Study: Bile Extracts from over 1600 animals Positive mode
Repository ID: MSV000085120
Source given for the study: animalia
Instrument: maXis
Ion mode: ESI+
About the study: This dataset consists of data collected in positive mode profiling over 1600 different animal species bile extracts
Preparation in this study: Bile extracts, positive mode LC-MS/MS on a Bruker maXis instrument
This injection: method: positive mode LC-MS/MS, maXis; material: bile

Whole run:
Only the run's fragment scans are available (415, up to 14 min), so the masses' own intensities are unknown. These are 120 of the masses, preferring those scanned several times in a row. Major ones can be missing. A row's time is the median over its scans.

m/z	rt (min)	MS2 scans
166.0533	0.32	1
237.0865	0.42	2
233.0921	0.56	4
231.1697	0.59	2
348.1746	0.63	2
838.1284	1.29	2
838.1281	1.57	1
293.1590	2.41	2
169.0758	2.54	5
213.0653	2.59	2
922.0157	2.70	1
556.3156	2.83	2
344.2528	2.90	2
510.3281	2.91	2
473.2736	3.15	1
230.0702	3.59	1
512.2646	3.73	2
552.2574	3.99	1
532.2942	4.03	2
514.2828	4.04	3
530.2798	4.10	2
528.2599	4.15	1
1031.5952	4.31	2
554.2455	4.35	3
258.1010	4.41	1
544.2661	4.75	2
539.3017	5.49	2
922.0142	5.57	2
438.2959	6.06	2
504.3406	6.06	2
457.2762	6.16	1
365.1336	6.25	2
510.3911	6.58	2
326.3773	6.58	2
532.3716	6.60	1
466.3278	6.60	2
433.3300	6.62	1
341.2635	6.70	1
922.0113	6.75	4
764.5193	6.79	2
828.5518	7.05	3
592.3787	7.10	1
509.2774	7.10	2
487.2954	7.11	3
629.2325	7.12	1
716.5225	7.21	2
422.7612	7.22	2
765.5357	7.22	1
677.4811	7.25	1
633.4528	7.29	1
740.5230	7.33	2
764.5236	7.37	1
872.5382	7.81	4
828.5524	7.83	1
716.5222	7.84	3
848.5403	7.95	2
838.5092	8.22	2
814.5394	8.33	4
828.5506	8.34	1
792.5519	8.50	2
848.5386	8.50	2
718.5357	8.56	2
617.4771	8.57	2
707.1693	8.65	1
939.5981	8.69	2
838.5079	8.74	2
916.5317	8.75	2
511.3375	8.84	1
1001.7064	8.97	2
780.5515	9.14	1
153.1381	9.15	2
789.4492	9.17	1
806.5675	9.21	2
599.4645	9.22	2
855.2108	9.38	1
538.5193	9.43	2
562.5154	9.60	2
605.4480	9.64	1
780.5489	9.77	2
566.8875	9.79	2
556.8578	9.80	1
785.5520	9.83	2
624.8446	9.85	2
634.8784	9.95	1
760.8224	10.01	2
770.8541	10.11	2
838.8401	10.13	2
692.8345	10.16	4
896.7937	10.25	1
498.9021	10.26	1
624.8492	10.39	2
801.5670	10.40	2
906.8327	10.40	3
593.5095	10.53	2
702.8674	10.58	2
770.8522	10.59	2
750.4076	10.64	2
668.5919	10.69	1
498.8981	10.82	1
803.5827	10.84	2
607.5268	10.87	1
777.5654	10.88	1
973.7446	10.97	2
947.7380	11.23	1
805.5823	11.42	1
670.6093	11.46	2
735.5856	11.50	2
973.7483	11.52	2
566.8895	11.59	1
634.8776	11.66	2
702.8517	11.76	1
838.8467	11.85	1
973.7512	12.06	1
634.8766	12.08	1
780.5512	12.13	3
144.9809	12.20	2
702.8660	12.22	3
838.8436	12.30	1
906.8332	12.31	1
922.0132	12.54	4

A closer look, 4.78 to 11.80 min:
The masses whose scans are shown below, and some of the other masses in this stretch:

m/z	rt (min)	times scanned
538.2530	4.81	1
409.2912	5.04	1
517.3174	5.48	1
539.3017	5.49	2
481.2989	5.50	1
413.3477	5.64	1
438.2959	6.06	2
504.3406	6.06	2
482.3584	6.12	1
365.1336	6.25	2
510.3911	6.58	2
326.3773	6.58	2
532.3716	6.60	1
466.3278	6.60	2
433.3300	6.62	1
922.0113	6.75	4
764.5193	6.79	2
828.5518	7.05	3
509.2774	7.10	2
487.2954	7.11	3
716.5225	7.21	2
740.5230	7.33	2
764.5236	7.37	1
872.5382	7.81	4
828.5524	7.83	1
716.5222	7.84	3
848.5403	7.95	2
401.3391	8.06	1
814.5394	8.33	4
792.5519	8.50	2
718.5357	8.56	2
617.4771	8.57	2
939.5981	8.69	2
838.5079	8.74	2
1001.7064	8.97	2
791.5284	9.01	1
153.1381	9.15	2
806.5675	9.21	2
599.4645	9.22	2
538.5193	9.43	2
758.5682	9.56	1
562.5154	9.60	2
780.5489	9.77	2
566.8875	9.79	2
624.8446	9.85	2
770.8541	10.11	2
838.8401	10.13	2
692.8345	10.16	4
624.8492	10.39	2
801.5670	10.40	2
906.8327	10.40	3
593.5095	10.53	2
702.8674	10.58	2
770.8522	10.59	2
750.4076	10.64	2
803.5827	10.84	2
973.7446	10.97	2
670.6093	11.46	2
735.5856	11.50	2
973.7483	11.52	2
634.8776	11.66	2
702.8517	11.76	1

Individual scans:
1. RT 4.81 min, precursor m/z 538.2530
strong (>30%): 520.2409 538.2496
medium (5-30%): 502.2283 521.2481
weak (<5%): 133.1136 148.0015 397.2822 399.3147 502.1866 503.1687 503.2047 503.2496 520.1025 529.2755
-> Tentative composition C29H36N3O7+.
Assigned peaks: m/z 502.2283 C29H32N3O5+ loss of 2 H2O; m/z 520.2409 C29H34N3O6+ loss of H2O; m/z 538.2496 precursor

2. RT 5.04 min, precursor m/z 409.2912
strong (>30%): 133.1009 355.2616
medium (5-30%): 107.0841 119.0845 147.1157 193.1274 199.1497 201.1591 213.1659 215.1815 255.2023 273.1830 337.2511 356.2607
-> Tentative composition C24H41O5+.
Chance of each structure for C24H40O5 [M+H]+: Muricholic acid, CC(CCC(=O)O)C1CCC2C3C(O)C(O)C4CC(O)CCC4(C)C3CCC12C 0.07; cholic acid, CC(CCC(=O)O)C1CCC2C3C(O)CC4CC(O)CCC4(C)C3CC(O)C12C 0.05; none of these 0.88
Assigned peaks: m/z 107.0841 C8H11+; m/z 119.0845 C9H11+; m/z 133.1009 C10H13+; m/z 147.1157 C11H15+; m/z 337.2511 C24H33O+; m/z 355.2616 C24H35O2+ loss of 3 H2O

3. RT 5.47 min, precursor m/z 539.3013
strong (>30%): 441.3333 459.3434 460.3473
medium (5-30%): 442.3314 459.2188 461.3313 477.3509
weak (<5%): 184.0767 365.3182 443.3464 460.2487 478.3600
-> C27H48NaO7S+; most likely C27H48O7S as [M+Na]+. No structure assigned.
Assigned peaks: m/z 441.3333 C27H46NaO3+ loss of H2O4S; m/z 459.3434 C27H48NaO4+ loss of SO3

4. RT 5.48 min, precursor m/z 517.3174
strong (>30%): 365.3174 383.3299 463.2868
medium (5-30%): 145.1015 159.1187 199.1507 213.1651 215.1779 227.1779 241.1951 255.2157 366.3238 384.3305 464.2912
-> Appears at about the same time as scan 3, and together they fit one molecule, C27H48O7S, as [M+Na]+ there and [M+H]+ here. The ion is then C27H49O7S+.
Assigned peaks: m/z 145.1015 C11H13+; m/z 159.1187 C9H19S+; m/z 199.1507 C12H23S+; m/z 213.1651 C13H25S+; m/z 215.1779 C16H23+; m/z 227.1779 C17H23+; m/z 241.1951 C18H25+; m/z 383.3299 C24H47OS+ loss of C3H2O6; m/z 463.2868 C27H43O4S+ loss of 3 H2O

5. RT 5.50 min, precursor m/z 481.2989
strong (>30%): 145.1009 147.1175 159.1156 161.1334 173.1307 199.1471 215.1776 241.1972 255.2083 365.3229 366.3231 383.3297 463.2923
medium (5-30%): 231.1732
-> C27H45O5S+; most likely C27H48O7S as [M+H-2H2O]+. No structure assigned.
Assigned peaks: m/z 145.1009 C11H13+; m/z 147.1175 C11H15+; m/z 159.1156 C12H15+; m/z 173.1307 C13H17+; m/z 199.1471 C15H19+; m/z 215.1776 C16H23+; m/z 231.1732 C16H23O+; m/z 241.1972 C15H29S+; m/z 255.2083 C19H27+; m/z 365.3229 C24H45S+ loss of C3O5; m/z 383.3297 C27H43O+ loss of H2O4S

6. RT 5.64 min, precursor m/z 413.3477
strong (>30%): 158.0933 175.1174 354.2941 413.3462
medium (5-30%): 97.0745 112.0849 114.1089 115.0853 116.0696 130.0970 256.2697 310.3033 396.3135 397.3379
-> Tentatively C16:0 N-Acyl Arginine, CCCCCCCCCCCCCCCC(=O)NC(CCCN=C(N)N)C(=O)O or a related isomer (C22H44N4O3, [M+H]+).
Assigned peaks: m/z 97.0745 C5H9N2+; m/z 115.0853 C5H11N2O+; m/z 116.0696 C5H10NO2+; m/z 130.0970 C5H12N3O+; m/z 175.1174 C6H15N4O2+; m/z 413.3462 precursor

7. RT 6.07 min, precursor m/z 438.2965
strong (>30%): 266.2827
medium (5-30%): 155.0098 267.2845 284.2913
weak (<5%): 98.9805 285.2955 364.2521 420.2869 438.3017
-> Level 3: C21H44NO6P | [M+H]+ | LPE O-16:1 or isomer.
Assigned peaks: m/z 155.0098 C3H8O5P+; m/z 266.2827 C18H36N+ loss of C3H9O6P; m/z 284.2913 C18H38NO+ loss of C3H7O5P; m/z 420.2869 C21H43NO5P+ loss of H2O

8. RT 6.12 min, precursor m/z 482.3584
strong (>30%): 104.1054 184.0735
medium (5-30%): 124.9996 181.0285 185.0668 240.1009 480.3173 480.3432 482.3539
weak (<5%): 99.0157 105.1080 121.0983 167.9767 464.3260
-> Level 3: C24H52NO6P | [M+H]+ | LPC O-16:0 or isomer.
Assigned peaks: m/z 104.1054 C5H14NO+; m/z 124.9996 C2H6O4P+; m/z 482.3539 precursor

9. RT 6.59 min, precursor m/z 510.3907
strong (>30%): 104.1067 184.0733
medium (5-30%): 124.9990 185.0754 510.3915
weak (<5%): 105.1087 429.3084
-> C26H56NO6P, seen as [M+H]+: LPC O-18:0.
Assigned peaks: m/z 104.1067 C5H14NO+; m/z 124.9990 C2H6O4P+; m/z 510.3915 precursor

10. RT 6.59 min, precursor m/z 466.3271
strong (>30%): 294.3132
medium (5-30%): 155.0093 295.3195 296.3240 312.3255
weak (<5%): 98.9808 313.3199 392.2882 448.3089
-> C23H49NO6P+; most likely C23H48NO6P as [M+H]+. No structure assigned.
Chance of each structure for C23H48NO6P [M+H]+: CCCCCCCCC=CCCCCCCCCNCCOP(=O)(O)OCC(O)CO (in silico) 0.09; none of these 0.91
Assigned peaks: m/z 155.0093 C3H8O5P+; m/z 294.3132 C20H40N+ loss of C3H9O6P; m/z 312.3255 C20H42NO+ loss of C3H7O5P

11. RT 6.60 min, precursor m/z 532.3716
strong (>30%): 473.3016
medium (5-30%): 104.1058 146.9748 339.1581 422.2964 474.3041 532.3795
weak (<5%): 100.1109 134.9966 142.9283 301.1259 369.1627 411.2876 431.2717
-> Comes out with scan 9, and the two masses fit one molecule, C26H56NO6P, as [M+H]+ there and [M+Na]+ here. The ion is then C26H56NNaO6P+.
Chance of each structure for C26H56NO6P [M+Na]+: CCCCCCCCCCCCCCCCCOCC(COP(=O)([O-])OCC[N+](C)(C)C)OC 0.07; 1-O-Hexadecyl-2-O-ethyl-glycero-3-phosphocholine, CCCCCCCCCCCCCCCCOCC(COP(=O)([O-])OCC[N+](C)(C)C)OCC 0.04; none of these 0.89
Assigned peaks: m/z 100.1109 C6H14N+; m/z 104.1058 C5H14NO+; m/z 473.3016 C23H47NaO6P+ loss of C3H9N

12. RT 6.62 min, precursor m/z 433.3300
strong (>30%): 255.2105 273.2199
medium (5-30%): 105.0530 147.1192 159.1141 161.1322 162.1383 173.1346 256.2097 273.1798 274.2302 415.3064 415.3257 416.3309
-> C27H45O4+; most likely C27H44O4 as [M+H]+. No structure assigned.
Assigned peaks: m/z 105.0530 C4H9O3+; m/z 161.1322 C12H17+; m/z 255.2105 C19H27+ loss of C8H18O4; m/z 273.2199 C19H29O+ loss of C8H16O3

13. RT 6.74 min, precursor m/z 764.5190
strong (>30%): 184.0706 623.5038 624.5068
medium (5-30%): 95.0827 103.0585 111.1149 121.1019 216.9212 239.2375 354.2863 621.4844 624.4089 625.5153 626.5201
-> Composition C43H75NO8P+; not identified further.
Assigned peaks: m/z 111.1149 C8H15+; m/z 121.1019 C9H13+; m/z 239.2375 C16H31O+; m/z 623.5038 C41H67O4+ loss of C2H8NO4P; m/z 625.5153 C41H69O4+ loss of C2H6NO4P

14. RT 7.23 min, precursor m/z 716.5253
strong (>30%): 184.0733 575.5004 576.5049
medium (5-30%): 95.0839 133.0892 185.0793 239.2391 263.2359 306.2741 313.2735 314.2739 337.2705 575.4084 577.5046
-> Composition C39H75NO8P+; not identified further.
Assigned peaks: m/z 95.0839 C7H11+; m/z 263.2359 C18H31O+; m/z 313.2735 C19H37O3+; m/z 337.2705 C21H37O3+; m/z 575.4084 C31H60O7P+ loss of C8H15NO; m/z 575.5004 C37H67O4+ loss of C2H8NO4P; m/z 576.5049 C33H71NO4P+ loss of C6H4O4

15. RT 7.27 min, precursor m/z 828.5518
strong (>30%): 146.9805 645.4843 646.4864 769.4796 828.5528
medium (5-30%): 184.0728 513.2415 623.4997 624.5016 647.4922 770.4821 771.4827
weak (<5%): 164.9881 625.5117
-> Composition C46H80NNaO8P+; not identified further.
Assigned peaks: m/z 146.9805 C2H5NaO4P+; m/z 769.4796 C43H71NaO8P+ loss of C3H9N; m/z 828.5528 precursor

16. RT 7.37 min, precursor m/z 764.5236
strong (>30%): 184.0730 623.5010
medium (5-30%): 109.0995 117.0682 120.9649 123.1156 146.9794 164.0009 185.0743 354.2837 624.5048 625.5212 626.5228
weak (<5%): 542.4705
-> Tentative composition C43H75NO8P+.
Assigned peaks: m/z 109.0995 C8H13+; m/z 117.0682 C9H9+; m/z 123.1156 C9H15+; m/z 184.0730 C5H15NO4P+; m/z 542.4705 C32H65NO3P+; m/z 623.5010 C41H67O4+ loss of C2H8NO4P; m/z 625.5212 C41H69O4+ loss of C2H6NO4P

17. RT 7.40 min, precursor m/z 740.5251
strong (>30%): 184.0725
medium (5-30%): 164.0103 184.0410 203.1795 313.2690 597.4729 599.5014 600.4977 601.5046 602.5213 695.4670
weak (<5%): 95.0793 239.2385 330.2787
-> Composition C41H75NO8P+; not identified further. Likely class: Glycerophospholipids.
Assigned peaks: m/z 164.0103 C4H7NO4P+; m/z 184.0725 C5H15NO4P+; m/z 203.1795 C15H23+; m/z 330.2787 C22H36NO+; m/z 599.5014 C39H67O4+ loss of C2H8NO4P; m/z 600.4977 C38H66NO4+ loss of C3H9O4P; m/z 695.4670 C39H68O8P+ loss of C2H7N

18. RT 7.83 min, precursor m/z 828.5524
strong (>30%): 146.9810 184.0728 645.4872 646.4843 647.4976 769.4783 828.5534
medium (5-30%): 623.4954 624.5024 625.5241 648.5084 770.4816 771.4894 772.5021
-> Composition C46H80NNaO8P+; not identified further. Likely class: Glycerophospholipids.
Assigned peaks: m/z 146.9810 C2H5NaO4P+; m/z 624.5024 C35H72NNaO4P+; m/z 769.4783 C43H71NaO8P+ loss of C3H9N; m/z 771.4894 C43H73NaO8P+ loss of C3H7N; m/z 828.5534 precursor

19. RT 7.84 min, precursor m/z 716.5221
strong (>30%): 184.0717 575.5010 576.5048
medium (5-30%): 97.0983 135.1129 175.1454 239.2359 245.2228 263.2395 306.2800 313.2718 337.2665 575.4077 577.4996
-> Composition C39H75NO8P+; not identified further.
Assigned peaks: m/z 184.0717 C5H15NO4P+; m/z 239.2359 C16H31O+; m/z 306.2800 C20H36NO+; m/z 313.2718 C19H37O3+; m/z 575.4077 C31H60O7P+ loss of C8H15NO; m/z 575.5010 C37H67O4+ loss of C2H8NO4P

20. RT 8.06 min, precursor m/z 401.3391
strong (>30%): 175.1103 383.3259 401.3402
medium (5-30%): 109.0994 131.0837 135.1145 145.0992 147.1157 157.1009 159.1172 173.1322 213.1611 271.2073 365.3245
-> C27H45O2+; most likely C27H44O2 as [M+H]+. No structure assigned. Likely class: Steroids and steroid derivatives.
Chance of each structure for C27H44O2 [M+H]+: 7-Oxocholesterol, CC(C)CCCC(C)C1CCC2C3C(=O)C=C4CC(O)CCC4(C)C3CCC12C 0.42; 5alpha-Cholestane-3,6-dione, CC(C)CCCC(C)C1CCC2C3CC(=O)C4CC(=O)CCC4(C)C3CCC12C 0.13; CC(C)CCCC(C)C1CCC2C3C(C=O)=C4CC(O)CCC4(C)C3CCC12C 0.08; CC1=C(C=CC2=CCCC3(C)C2CCC3C(C)CCCC(C)C)CC(O)CC1O 0.06; none of these 0.31
Assigned peaks: m/z 109.0994 C8H13+; m/z 131.0837 C10H11+; m/z 145.0992 C11H13+; m/z 147.1157 C11H15+; m/z 157.1009 C12H13+; m/z 159.1172 C12H15+; m/z 173.1322 C13H17+; m/z 175.1103 C12H15O+; m/z 213.1611 C16H21+ loss of C11H24O2; m/z 383.3259 C27H43O+ loss of H2O; m/z 401.3402 precursor

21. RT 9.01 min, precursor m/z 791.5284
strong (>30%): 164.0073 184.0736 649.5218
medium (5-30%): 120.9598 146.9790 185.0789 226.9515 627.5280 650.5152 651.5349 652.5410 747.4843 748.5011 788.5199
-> Tentative composition C44H76N2O8P+.

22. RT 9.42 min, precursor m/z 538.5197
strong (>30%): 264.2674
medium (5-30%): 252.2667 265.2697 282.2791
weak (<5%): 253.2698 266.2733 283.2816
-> Level 3: Cer 18:1;O2/16:0 | C34H67NO3 | [M+H]+. Double-bond positions are not determined.
Assigned peaks: m/z 252.2667 C17H34N+; m/z 264.2674 C18H34N+; m/z 282.2791 C18H36NO+

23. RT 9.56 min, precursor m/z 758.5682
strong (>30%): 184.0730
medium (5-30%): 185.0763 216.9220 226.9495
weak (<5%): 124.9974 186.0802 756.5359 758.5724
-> PC 34:2, C42H80NO8P, [M+H]+; phosphatidylcholine by its class-specific fragments. Only the total of carbons and double bonds is known.
Assigned peaks: m/z 184.0730 C5H15NO4P+; m/z 758.5724 precursor

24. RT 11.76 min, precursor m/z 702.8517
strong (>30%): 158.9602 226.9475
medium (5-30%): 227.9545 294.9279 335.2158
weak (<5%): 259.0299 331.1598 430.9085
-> Likely salt cluster ion: C7H14O21P2Na9+.

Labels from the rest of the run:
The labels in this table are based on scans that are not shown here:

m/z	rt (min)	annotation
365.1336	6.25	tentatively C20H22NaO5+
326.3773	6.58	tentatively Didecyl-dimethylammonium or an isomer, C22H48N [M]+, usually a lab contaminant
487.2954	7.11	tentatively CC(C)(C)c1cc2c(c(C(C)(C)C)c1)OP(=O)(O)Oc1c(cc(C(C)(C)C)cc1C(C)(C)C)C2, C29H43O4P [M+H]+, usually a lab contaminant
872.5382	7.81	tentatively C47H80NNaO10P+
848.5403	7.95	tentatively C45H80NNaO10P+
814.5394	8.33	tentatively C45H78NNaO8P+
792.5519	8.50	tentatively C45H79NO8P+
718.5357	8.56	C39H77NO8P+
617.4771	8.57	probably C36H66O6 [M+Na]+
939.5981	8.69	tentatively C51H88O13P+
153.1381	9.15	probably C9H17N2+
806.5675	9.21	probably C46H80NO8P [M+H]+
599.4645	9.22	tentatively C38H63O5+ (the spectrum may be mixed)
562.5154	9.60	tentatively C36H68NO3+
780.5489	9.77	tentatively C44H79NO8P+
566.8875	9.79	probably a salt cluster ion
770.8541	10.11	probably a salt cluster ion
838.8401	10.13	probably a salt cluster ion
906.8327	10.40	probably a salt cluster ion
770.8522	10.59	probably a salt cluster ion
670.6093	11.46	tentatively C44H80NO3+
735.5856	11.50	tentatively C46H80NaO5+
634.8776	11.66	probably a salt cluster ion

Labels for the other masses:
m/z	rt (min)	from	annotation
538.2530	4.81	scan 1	tentatively C29H36N3O7+
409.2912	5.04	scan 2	tentatively C24H41O5+
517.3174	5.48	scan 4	probably C27H48O7S [M+H]+
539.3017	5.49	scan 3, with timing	probably [M+Na]+ of the molecule that gives 517.3174 (C27H48O7S)
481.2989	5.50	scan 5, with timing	probably [M+H-2H2O]+ of the molecule that gives 517.3174 (C27H48O7S)
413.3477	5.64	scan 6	tentatively C16:0 N-Acyl Arginine or an isomer, C22H44N4O3 [M+H]+
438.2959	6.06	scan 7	tentatively LPE O-16:1 or an isomer, C21H44NO6P [M+H]+
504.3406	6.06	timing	probably [M+Na]+ of the molecule that gives 482.3584 (tentatively LPC O-16:0 or an isomer)
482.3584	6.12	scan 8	tentatively LPC O-16:0 or an isomer, C24H52NO6P [M+H]+
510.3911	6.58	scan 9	putatively LPC O-18:0, C26H56NO6P [M+H]+
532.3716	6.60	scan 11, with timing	probably [M+Na]+ of the molecule that gives 510.3911 (putatively LPC O-18:0)
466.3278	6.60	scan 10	probably C23H48NO6P [M+H]+
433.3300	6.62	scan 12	probably C27H44O4 [M+H]+
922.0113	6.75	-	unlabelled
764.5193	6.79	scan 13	C43H75NO8P+
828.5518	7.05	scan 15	C46H80NNaO8P+
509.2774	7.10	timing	probably [M+Na]+ of the molecule that gives 487.2954 (C29H43O4P), usually a lab contaminant
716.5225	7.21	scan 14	C39H75NO8P+
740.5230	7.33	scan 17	C41H75NO8P+
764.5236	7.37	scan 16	tentatively C43H75NO8P+
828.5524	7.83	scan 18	C46H80NNaO8P+
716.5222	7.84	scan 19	C39H75NO8P+
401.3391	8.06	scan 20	probably C27H44O2 [M+H]+
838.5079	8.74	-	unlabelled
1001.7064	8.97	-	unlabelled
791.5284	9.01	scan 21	tentatively C44H76N2O8P+
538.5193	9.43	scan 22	Cer 18:1;O2/16:0, C34H67NO3 [M+H]+
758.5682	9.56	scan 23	PC 34:2, C42H80NO8P [M+H]+
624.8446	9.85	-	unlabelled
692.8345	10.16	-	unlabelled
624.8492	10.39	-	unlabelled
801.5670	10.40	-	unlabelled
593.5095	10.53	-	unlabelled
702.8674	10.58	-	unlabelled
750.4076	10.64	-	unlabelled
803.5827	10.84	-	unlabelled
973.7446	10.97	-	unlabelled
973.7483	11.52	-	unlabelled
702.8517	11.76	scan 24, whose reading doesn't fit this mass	unlabelled

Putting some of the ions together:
- At 5.48 min, 3 masses probably come from one molecule, C27H48O7S: 517.3174 [M+H]+, 539.3017 [M+Na]+ and 481.2989 [M+H-2H2O]+.
- At 6.12 min, 2 masses probably come from one molecule, tentatively LPC O-16:0 or an isomer (C24H52NO6P): 482.3584 [M+H]+ and 504.3406 [M+Na]+.
- At 6.58 min, 2 masses probably come from one molecule, putatively LPC O-18:0 (C26H56NO6P): 510.3911 [M+H]+ and 532.3716 [M+Na]+.
- At 7.11 min, 2 masses probably come from one molecule, tentatively CC(C)(C)c1cc2c(c(C(C)(C)C)c1)OP(=O)(O)Oc1c(cc(C(C)(C)C)cc1C(C)(C)C)C2 (C29H43O4P), usually a lab contaminant: 487.2954 [M+H]+ and 509.2774 [M+Na]+.